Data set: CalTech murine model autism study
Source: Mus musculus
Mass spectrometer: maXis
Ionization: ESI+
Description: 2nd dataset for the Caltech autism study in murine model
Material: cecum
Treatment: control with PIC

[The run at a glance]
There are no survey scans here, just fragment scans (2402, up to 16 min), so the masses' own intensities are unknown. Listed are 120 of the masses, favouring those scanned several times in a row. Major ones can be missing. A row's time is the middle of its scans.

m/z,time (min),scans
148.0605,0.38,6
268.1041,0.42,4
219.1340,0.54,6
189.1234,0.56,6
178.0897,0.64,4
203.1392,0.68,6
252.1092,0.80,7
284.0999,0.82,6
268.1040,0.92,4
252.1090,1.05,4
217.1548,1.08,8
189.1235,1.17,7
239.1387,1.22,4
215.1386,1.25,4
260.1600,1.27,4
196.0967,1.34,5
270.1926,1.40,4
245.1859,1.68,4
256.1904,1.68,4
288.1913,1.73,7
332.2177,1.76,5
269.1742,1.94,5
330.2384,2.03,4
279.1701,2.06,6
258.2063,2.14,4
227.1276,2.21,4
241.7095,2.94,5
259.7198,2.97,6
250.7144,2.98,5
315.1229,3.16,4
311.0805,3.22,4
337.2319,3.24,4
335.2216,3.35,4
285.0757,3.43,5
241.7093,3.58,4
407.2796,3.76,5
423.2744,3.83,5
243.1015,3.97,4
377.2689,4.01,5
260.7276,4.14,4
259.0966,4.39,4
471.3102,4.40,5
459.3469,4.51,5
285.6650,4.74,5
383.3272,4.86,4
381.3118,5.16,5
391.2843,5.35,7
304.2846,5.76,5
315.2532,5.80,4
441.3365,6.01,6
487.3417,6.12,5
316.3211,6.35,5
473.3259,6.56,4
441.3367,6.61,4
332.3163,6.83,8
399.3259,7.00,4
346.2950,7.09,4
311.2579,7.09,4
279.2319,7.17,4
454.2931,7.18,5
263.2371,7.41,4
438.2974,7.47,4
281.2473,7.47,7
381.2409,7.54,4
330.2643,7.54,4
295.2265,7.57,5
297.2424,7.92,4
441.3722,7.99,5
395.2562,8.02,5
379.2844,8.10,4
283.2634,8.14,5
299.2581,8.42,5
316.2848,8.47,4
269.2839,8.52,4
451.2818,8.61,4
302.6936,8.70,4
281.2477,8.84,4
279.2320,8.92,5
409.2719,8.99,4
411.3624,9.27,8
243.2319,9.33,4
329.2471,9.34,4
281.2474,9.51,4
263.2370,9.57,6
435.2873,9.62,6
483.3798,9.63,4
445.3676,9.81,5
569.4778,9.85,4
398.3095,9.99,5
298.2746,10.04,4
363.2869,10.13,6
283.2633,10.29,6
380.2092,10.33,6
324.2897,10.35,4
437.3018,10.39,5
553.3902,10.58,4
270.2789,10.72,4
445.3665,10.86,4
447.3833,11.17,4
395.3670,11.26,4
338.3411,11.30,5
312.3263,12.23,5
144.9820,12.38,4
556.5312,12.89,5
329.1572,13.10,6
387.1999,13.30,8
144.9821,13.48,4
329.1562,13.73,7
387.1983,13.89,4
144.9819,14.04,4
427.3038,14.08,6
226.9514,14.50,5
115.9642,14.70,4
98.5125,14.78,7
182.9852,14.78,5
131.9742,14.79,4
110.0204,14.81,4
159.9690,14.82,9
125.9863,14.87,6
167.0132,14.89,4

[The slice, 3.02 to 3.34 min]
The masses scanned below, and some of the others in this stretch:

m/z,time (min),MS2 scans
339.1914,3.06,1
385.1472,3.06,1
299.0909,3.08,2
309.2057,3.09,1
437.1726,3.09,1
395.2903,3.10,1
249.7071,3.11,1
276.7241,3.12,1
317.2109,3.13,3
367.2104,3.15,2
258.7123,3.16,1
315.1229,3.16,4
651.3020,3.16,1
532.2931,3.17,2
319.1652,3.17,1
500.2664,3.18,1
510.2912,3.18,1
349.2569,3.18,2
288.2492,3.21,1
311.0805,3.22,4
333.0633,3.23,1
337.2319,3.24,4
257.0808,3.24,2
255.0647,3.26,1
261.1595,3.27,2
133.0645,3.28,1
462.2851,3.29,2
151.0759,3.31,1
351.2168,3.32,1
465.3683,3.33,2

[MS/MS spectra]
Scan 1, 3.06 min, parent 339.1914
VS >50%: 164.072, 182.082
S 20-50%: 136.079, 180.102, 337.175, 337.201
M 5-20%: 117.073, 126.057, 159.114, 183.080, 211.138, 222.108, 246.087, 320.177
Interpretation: Ion formula probably C20H28NaO3+. Another ion of the same compound would help confirm this. Much of the strong signal is not assigned to this ion.

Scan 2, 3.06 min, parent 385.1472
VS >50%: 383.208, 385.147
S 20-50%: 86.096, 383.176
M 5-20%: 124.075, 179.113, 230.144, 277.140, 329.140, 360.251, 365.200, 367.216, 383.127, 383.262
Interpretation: Fragments with one fitting formula: 86.096 C5H12N+. Possible markers: 86.096 (leucine or isoleucine immonium). No formula scored well. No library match.

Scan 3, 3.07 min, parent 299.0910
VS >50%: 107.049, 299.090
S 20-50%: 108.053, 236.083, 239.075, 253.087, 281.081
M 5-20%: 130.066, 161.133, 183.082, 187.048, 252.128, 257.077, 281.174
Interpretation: Ion formula C17H15O5+; adduct and structure open.

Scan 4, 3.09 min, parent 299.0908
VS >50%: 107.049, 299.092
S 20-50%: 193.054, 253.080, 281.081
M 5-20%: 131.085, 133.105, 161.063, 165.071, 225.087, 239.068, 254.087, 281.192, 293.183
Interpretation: Ion formula C17H15O5+; adduct and structure open. Confidence 0.96.
Assigned peaks:
- 107.049 = C7H7O+
- 131.085 = C10H11+
- 165.071 = C13H9+
- 239.068 = C15H11O3+ loss of C2H4O2
- 281.081 = C17H13O4+ loss of H2O
- 299.092 = precursor

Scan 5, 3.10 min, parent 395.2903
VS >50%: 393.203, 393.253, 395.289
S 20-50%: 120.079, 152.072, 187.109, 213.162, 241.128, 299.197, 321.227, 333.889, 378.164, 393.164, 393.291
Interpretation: Fragments with one fitting formula: 152.072 C8H10NO2+. No formula scored well. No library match.

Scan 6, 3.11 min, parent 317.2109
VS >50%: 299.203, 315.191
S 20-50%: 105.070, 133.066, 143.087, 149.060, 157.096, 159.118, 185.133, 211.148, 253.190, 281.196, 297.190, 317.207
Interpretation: Ion formula C20H29O3+; adduct and structure open. Much of the strong signal is not assigned to this ion.

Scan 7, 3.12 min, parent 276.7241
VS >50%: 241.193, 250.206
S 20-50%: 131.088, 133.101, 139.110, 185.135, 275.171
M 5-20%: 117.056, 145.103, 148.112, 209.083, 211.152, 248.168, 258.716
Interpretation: No formula scored well. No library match.

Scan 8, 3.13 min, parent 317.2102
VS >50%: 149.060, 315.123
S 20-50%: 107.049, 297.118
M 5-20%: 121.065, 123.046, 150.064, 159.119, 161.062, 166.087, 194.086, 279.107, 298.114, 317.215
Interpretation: Ion formula C20H29O3+; adduct and structure open.

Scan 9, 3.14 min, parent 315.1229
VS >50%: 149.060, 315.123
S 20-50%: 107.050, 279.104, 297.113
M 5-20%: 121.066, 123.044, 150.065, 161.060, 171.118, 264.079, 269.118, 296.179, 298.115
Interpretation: C18H19O5+; most likely C18H18O5 as [M+H]+. No structure assigned. Confidence 0.94. Class: Furanoid lignans.
Ranked candidates for C18H18O5 [M+H]+:
- 4-Hydroxyenterolactone, O=C1OCC(Cc2cccc(O)c2)C1Cc1ccc(O)c(O)c1: 23%
- 4'-Hydroxyenterolactone, O=C1OCC(Cc2ccc(O)c(O)c2)C1Cc1cccc(O)c1: 20%
- 5-Hydroxyenterolactone, O=C1OCC(Cc2cccc(O)c2)C1Cc1cc(O)cc(O)c1: 6%
- 2'-Hydroxyenterolactone, O=C1OCC(Cc2cccc(O)c2O)C1Cc1cccc(O)c1: 5%
- other: 46%
Assigned peaks:
- 107.050 = C7H7O+
- 121.066 = C8H9O+
- 123.044 = C7H7O2+
- 149.060 = C9H9O2+
- 161.060 = C10H9O2+
- 171.118 = C13H15+
- 269.118 = C17H17O3+ loss of CH2O2
- 297.113 = C18H17O4+ loss of H2O
- 315.123 = precursor

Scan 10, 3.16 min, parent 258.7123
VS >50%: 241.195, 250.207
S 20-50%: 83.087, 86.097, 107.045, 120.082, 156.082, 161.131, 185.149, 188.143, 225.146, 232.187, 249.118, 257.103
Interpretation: No formula scored well. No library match.

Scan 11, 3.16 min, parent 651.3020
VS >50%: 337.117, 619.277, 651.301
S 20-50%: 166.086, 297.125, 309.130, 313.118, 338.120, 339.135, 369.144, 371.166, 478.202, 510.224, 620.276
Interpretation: C34H43N4O9+; most likely C34H42N4O9 as [M+H]+. No structure assigned. Confidence 0.83. Class: Tetrapyrroles and derivatives.
Ranked candidates for C34H42N4O9 [M+H]+:
- COC(=O)C1C(=O)c2c([nH]c(CC3NC(=O)C(C)=C3CCO)c2C)C1c1[nH]c(CC2NC(=O)C(CCO)=C2C)c(C)c1CCC(=O)O (in silico): 17%
- other: 83%
Assigned peaks:
- 166.086 = C9H12NO2+
- 313.118 = C17H17N2O4+
- 337.117 = C19H17N2O4+
- 369.144 = C20H21N2O5+
- 371.166 = C25H23O3+
- 478.202 = C31H28NO4+
- 619.277 = C33H39N4O8+ loss of CH4O
- 651.301 = precursor

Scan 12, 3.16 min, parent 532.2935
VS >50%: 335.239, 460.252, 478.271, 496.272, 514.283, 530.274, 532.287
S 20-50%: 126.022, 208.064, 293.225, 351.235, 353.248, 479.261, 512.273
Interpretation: Precursor loses H2O to 514.283, 2 H2O to 496.272. No formula scored well. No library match.

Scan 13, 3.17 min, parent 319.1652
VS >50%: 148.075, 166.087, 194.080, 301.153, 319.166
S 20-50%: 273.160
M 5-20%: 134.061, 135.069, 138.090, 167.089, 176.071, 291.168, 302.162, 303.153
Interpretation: C17H23N2O4+; most likely C17H22N2O4 as [M+H]+. No structure assigned. Confidence 0.94.
Assigned peaks:
- 134.061 = C8H8NO+
- 138.090 = C8H12NO+
- 148.075 = C9H10NO+
- 166.087 = C9H12NO2+
- 176.071 = C10H10NO2+
- 194.080 = C10H12NO3+
- 273.160 = C16H21N2O2+ loss of CH2O2
- 301.153 = C17H21N2O3+ loss of H2O
- 319.166 = precursor

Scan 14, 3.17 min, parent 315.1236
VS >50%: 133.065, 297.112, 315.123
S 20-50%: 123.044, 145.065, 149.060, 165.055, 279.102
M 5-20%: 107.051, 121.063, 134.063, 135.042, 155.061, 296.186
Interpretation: C18H19O5+; most likely C18H18O5 as [M+H]+. No structure assigned. Confidence 0.92. Class: Furanoid lignans.
Ranked candidates for C18H18O5 [M+H]+:
- 5-Hydroxyenterolactone, O=C1OCC(Cc2cccc(O)c2)C1Cc1cc(O)cc(O)c1: 26%
- 4'-Hydroxyenterolactone, O=C1OCC(Cc2ccc(O)c(O)c2)C1Cc1cccc(O)c1: 10%
- 4-Hydroxyenterolactone, O=C1OCC(Cc2cccc(O)c2)C1Cc1ccc(O)c(O)c1: 8%
- 6'-Hydroxyenterolactone, O=C1OCC(Cc2cc(O)ccc2O)C1Cc1cccc(O)c1: 4%
- 6-Hydroxyenterolactone, O=C1OCC(Cc2cccc(O)c2)C1Cc1cc(O)ccc1O: 4%
- other: 48%
Assigned peaks:
- 123.044 = C7H7O2+
- 133.065 = C9H9O+
- 145.065 = C10H9O+
- 149.060 = C9H9O2+
- 165.055 = C9H9O3+
- 279.102 = C18H15O3+ loss of 2 H2O
- 297.112 = C18H17O4+ loss of H2O
- 315.123 = precursor

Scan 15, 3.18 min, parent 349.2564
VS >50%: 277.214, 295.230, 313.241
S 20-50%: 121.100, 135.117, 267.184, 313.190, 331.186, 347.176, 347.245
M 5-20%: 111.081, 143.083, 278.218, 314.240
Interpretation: Ion formula probably C18H37O6+. A better scan would help confirm this. Much of the strong signal is not assigned to this ion.

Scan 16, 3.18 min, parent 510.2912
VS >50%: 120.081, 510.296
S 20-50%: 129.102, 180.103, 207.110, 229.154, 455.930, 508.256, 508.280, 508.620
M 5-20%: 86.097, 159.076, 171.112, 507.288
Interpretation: Fragments with one fitting formula: 120.081 C8H10N+, 86.097 C5H12N+. Possible markers: 120.081 (phenylalanine immonium), 86.097 (leucine or isoleucine immonium). No formula scored well. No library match.

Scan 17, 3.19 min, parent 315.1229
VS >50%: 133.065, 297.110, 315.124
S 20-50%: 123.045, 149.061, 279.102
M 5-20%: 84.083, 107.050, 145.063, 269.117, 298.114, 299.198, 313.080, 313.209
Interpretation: C18H19O5+; most likely C18H18O5 as [M+H]+. No structure assigned. Confidence 0.84.
Ranked candidates for C18H18O5 [M+H]+:
- 2-Hydroxyenterolactone, O=C1OCC(Cc2cccc(O)c2)C1Cc1cccc(O)c1O: 9%
- 6-Hydroxyenterolactone, O=C1OCC(Cc2cccc(O)c2)C1Cc1cc(O)ccc1O: 8%
- 5-Hydroxyenterolactone, O=C1OCC(Cc2cccc(O)c2)C1Cc1cc(O)cc(O)c1: 8%
- 2'-Hydroxyenterolactone, O=C1OCC(Cc2cccc(O)c2O)C1Cc1cccc(O)c1: 7%
- 4-Hydroxyenterolactone, O=C1OCC(Cc2cccc(O)c2)C1Cc1ccc(O)c(O)c1: 6%
- other: 62%
Assigned peaks:
- 107.050 = C7H7O+
- 133.065 = C9H9O+
- 149.061 = C9H9O2+
- 269.117 = C17H17O3+ loss of CH2O2
- 279.102 = C18H15O3+ loss of 2 H2O
- 297.110 = C18H17O4+ loss of H2O
- 315.124 = precursor

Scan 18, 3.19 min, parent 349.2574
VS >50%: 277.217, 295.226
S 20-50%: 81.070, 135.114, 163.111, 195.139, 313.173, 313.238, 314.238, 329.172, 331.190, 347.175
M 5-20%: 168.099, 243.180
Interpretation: Precursor loses 2 H2O to 313.238, 3 H2O to 295.226. Fragments with one fitting formula: 81.070 C6H9+. Tentative formulas, best first: C18H37O6+ 0.35. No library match.

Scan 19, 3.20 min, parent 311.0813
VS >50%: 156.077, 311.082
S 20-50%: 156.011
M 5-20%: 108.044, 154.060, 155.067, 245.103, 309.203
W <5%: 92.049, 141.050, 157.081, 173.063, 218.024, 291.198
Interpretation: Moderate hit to Sulfadimethoxine, COc1cc(NS(=O)(=O)c2ccc(N)cc2)nc(OC)n1; C12H14N4O4S as [M+H]+. The formula is firmer than the structure. Could also be Sulfadoxine (COc1ncnc(NS(=O)(=O)c2ccc(N)cc2)c1OC).
Assigned peaks:
- 92.049 = C6H6N+
- 108.044 = C6H6NO+
- 154.060 = C6H8N3O2+
- 156.011 = C6H6NO2S+
- 156.077 = C6H10N3O2+
- 173.063 = C8H13O2S+
- 218.024 = C6H8N3O4S+ loss of C6H7N
- 245.103 = C12H13N4O2+ loss of H2O2S
- 311.082 = precursor

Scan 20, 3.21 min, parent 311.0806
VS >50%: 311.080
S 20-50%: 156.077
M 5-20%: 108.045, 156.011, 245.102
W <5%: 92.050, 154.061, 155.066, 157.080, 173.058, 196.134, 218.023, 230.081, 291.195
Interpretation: Neutral formula C12H14N4O4S ([M+H]+); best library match Sulfadimethoxine, SMILES COc1cc(NS(=O)(=O)c2ccc(N)cc2)nc(OC)n1. Could also be Sulfadoxine (COc1ncnc(NS(=O)(=O)c2ccc(N)cc2)c1OC).
Assigned peaks:
- 92.050 = C6H6N+
- 108.045 = C6H6NO+
- 154.061 = C6H8N3O2+
- 156.011 = C6H6NO2S+
- 156.077 = C6H10N3O2+
- 218.023 = C6H8N3O4S+ loss of C6H7N
- 245.102 = C12H13N4O2+ loss of H2O2S
- 311.080 = precursor

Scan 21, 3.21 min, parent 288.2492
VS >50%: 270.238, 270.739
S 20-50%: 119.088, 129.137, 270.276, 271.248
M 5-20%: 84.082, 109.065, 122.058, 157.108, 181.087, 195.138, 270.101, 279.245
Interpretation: Precursor loses H2O to 270.238. No formula scored well. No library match.

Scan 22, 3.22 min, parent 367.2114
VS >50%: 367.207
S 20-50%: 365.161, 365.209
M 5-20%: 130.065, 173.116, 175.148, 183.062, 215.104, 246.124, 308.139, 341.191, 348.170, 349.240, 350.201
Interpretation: Precursor loses C3H9N to 308.139. Fragments with one fitting formula: 130.065 C9H8N+. Possible markers: 130.065 (indole methylene). No formula scored well. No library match.

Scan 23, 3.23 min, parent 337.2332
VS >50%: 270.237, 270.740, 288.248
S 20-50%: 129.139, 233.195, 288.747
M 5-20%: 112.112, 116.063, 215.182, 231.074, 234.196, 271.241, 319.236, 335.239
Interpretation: Fragments with one fitting formula: 129.139 C7H17N2+, 112.112 C7H14N+. No formula scored well. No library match.

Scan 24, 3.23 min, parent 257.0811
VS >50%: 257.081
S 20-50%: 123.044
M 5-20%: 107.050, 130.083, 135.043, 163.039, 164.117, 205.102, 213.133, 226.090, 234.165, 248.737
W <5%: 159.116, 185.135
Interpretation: C15H13O4+; most likely C15H12O4 as [M+H]+. No structure assigned.

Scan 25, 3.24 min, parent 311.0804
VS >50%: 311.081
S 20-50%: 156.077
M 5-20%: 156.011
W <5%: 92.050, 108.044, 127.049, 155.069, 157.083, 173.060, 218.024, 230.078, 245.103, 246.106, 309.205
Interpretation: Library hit: Sulfadimethoxine; C12H14N4O4S; [M+H]+; COc1cc(NS(=O)(=O)c2ccc(N)cc2)nc(OC)n1. Alternative with the same formula: Sulfadoxine (COc1ncnc(NS(=O)(=O)c2ccc(N)cc2)c1OC).
Assigned peaks:
- 92.050 = C6H6N+
- 108.044 = C6H6NO+
- 127.049 = C5H7N2O2+
- 156.011 = C6H6NO2S+
- 156.077 = C6H10N3O2+
- 218.024 = C6H8N3O4S+ loss of C6H7N
- 245.103 = C12H13N4O2+ loss of H2O2S
- 311.081 = precursor

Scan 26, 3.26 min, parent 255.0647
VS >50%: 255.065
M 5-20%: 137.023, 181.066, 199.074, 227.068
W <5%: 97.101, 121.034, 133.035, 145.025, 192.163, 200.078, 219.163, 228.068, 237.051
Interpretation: Tentatively Daidzein, O=c1c(-c2ccc(O)cc2)coc2cc(O)ccc12 or a related isomer (C15H10O4, [M+H]+).

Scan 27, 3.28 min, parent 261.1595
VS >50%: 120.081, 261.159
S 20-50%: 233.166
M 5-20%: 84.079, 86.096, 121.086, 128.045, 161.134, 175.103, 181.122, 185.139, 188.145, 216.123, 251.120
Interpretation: C15H21N2O2+; most likely C15H20N2O2 as [M+H]+. No structure assigned.

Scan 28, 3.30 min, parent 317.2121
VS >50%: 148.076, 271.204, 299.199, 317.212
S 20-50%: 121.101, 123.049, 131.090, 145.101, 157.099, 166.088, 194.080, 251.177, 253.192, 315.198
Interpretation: C20H29O3+; most likely C20H28O3 as [M+H]+. No structure assigned. Much of the strong signal is not assigned to this ion.

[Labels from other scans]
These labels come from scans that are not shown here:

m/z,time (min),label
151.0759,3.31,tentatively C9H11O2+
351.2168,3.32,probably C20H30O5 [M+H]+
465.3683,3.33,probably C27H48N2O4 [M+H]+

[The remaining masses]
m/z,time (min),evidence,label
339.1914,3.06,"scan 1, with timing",probably [M+Na]+ of the molecule that gives 317.2109 (C20H28O3)
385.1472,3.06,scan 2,unassigned
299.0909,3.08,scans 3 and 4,probably C17H15O5+
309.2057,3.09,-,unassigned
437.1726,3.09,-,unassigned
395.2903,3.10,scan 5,unassigned
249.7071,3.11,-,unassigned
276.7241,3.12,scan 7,unassigned
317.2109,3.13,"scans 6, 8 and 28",probably C20H28O3 [M+H]+ (the spectrum may be mixed)
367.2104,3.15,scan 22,unassigned
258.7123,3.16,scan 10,unassigned
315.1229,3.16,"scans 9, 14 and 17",probably C18H18O5 [M+H]+
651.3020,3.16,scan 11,probably C34H42N4O9 [M+H]+
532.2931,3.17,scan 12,unassigned
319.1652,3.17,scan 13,probably C17H22N2O4 [M+H]+
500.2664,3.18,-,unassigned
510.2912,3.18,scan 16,unassigned
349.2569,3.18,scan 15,tentatively C18H37O6+ (the spectrum may be mixed)
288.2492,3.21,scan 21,unassigned
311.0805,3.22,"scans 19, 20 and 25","putatively Sulfadimethoxine or an isomer, C12H14N4O4S [M+H]+, often an added standard"
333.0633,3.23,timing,"probably [M+Na]+ of the molecule that gives 311.0805 (putatively Sulfadimethoxine or an isomer), often an added standard"
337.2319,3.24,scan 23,unassigned
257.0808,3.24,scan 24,probably C15H12O4 [M+H]+
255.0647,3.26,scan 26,"tentatively Daidzein or an isomer, C15H10O4 [M+H]+"
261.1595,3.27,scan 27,probably C15H20N2O2 [M+H]+
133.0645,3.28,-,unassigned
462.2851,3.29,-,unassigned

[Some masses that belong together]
- At 3.13 min, 2 masses probably come from one molecule, C20H28O3: 317.2109 [M+H]+ and 339.1914 [M+Na]+.
- At 3.22 min, 2 masses probably come from one molecule, putatively Sulfadimethoxine or an isomer (C12H14N4O4S), often an added standard: 311.0805 [M+H]+ and 333.0633 [M+Na]+.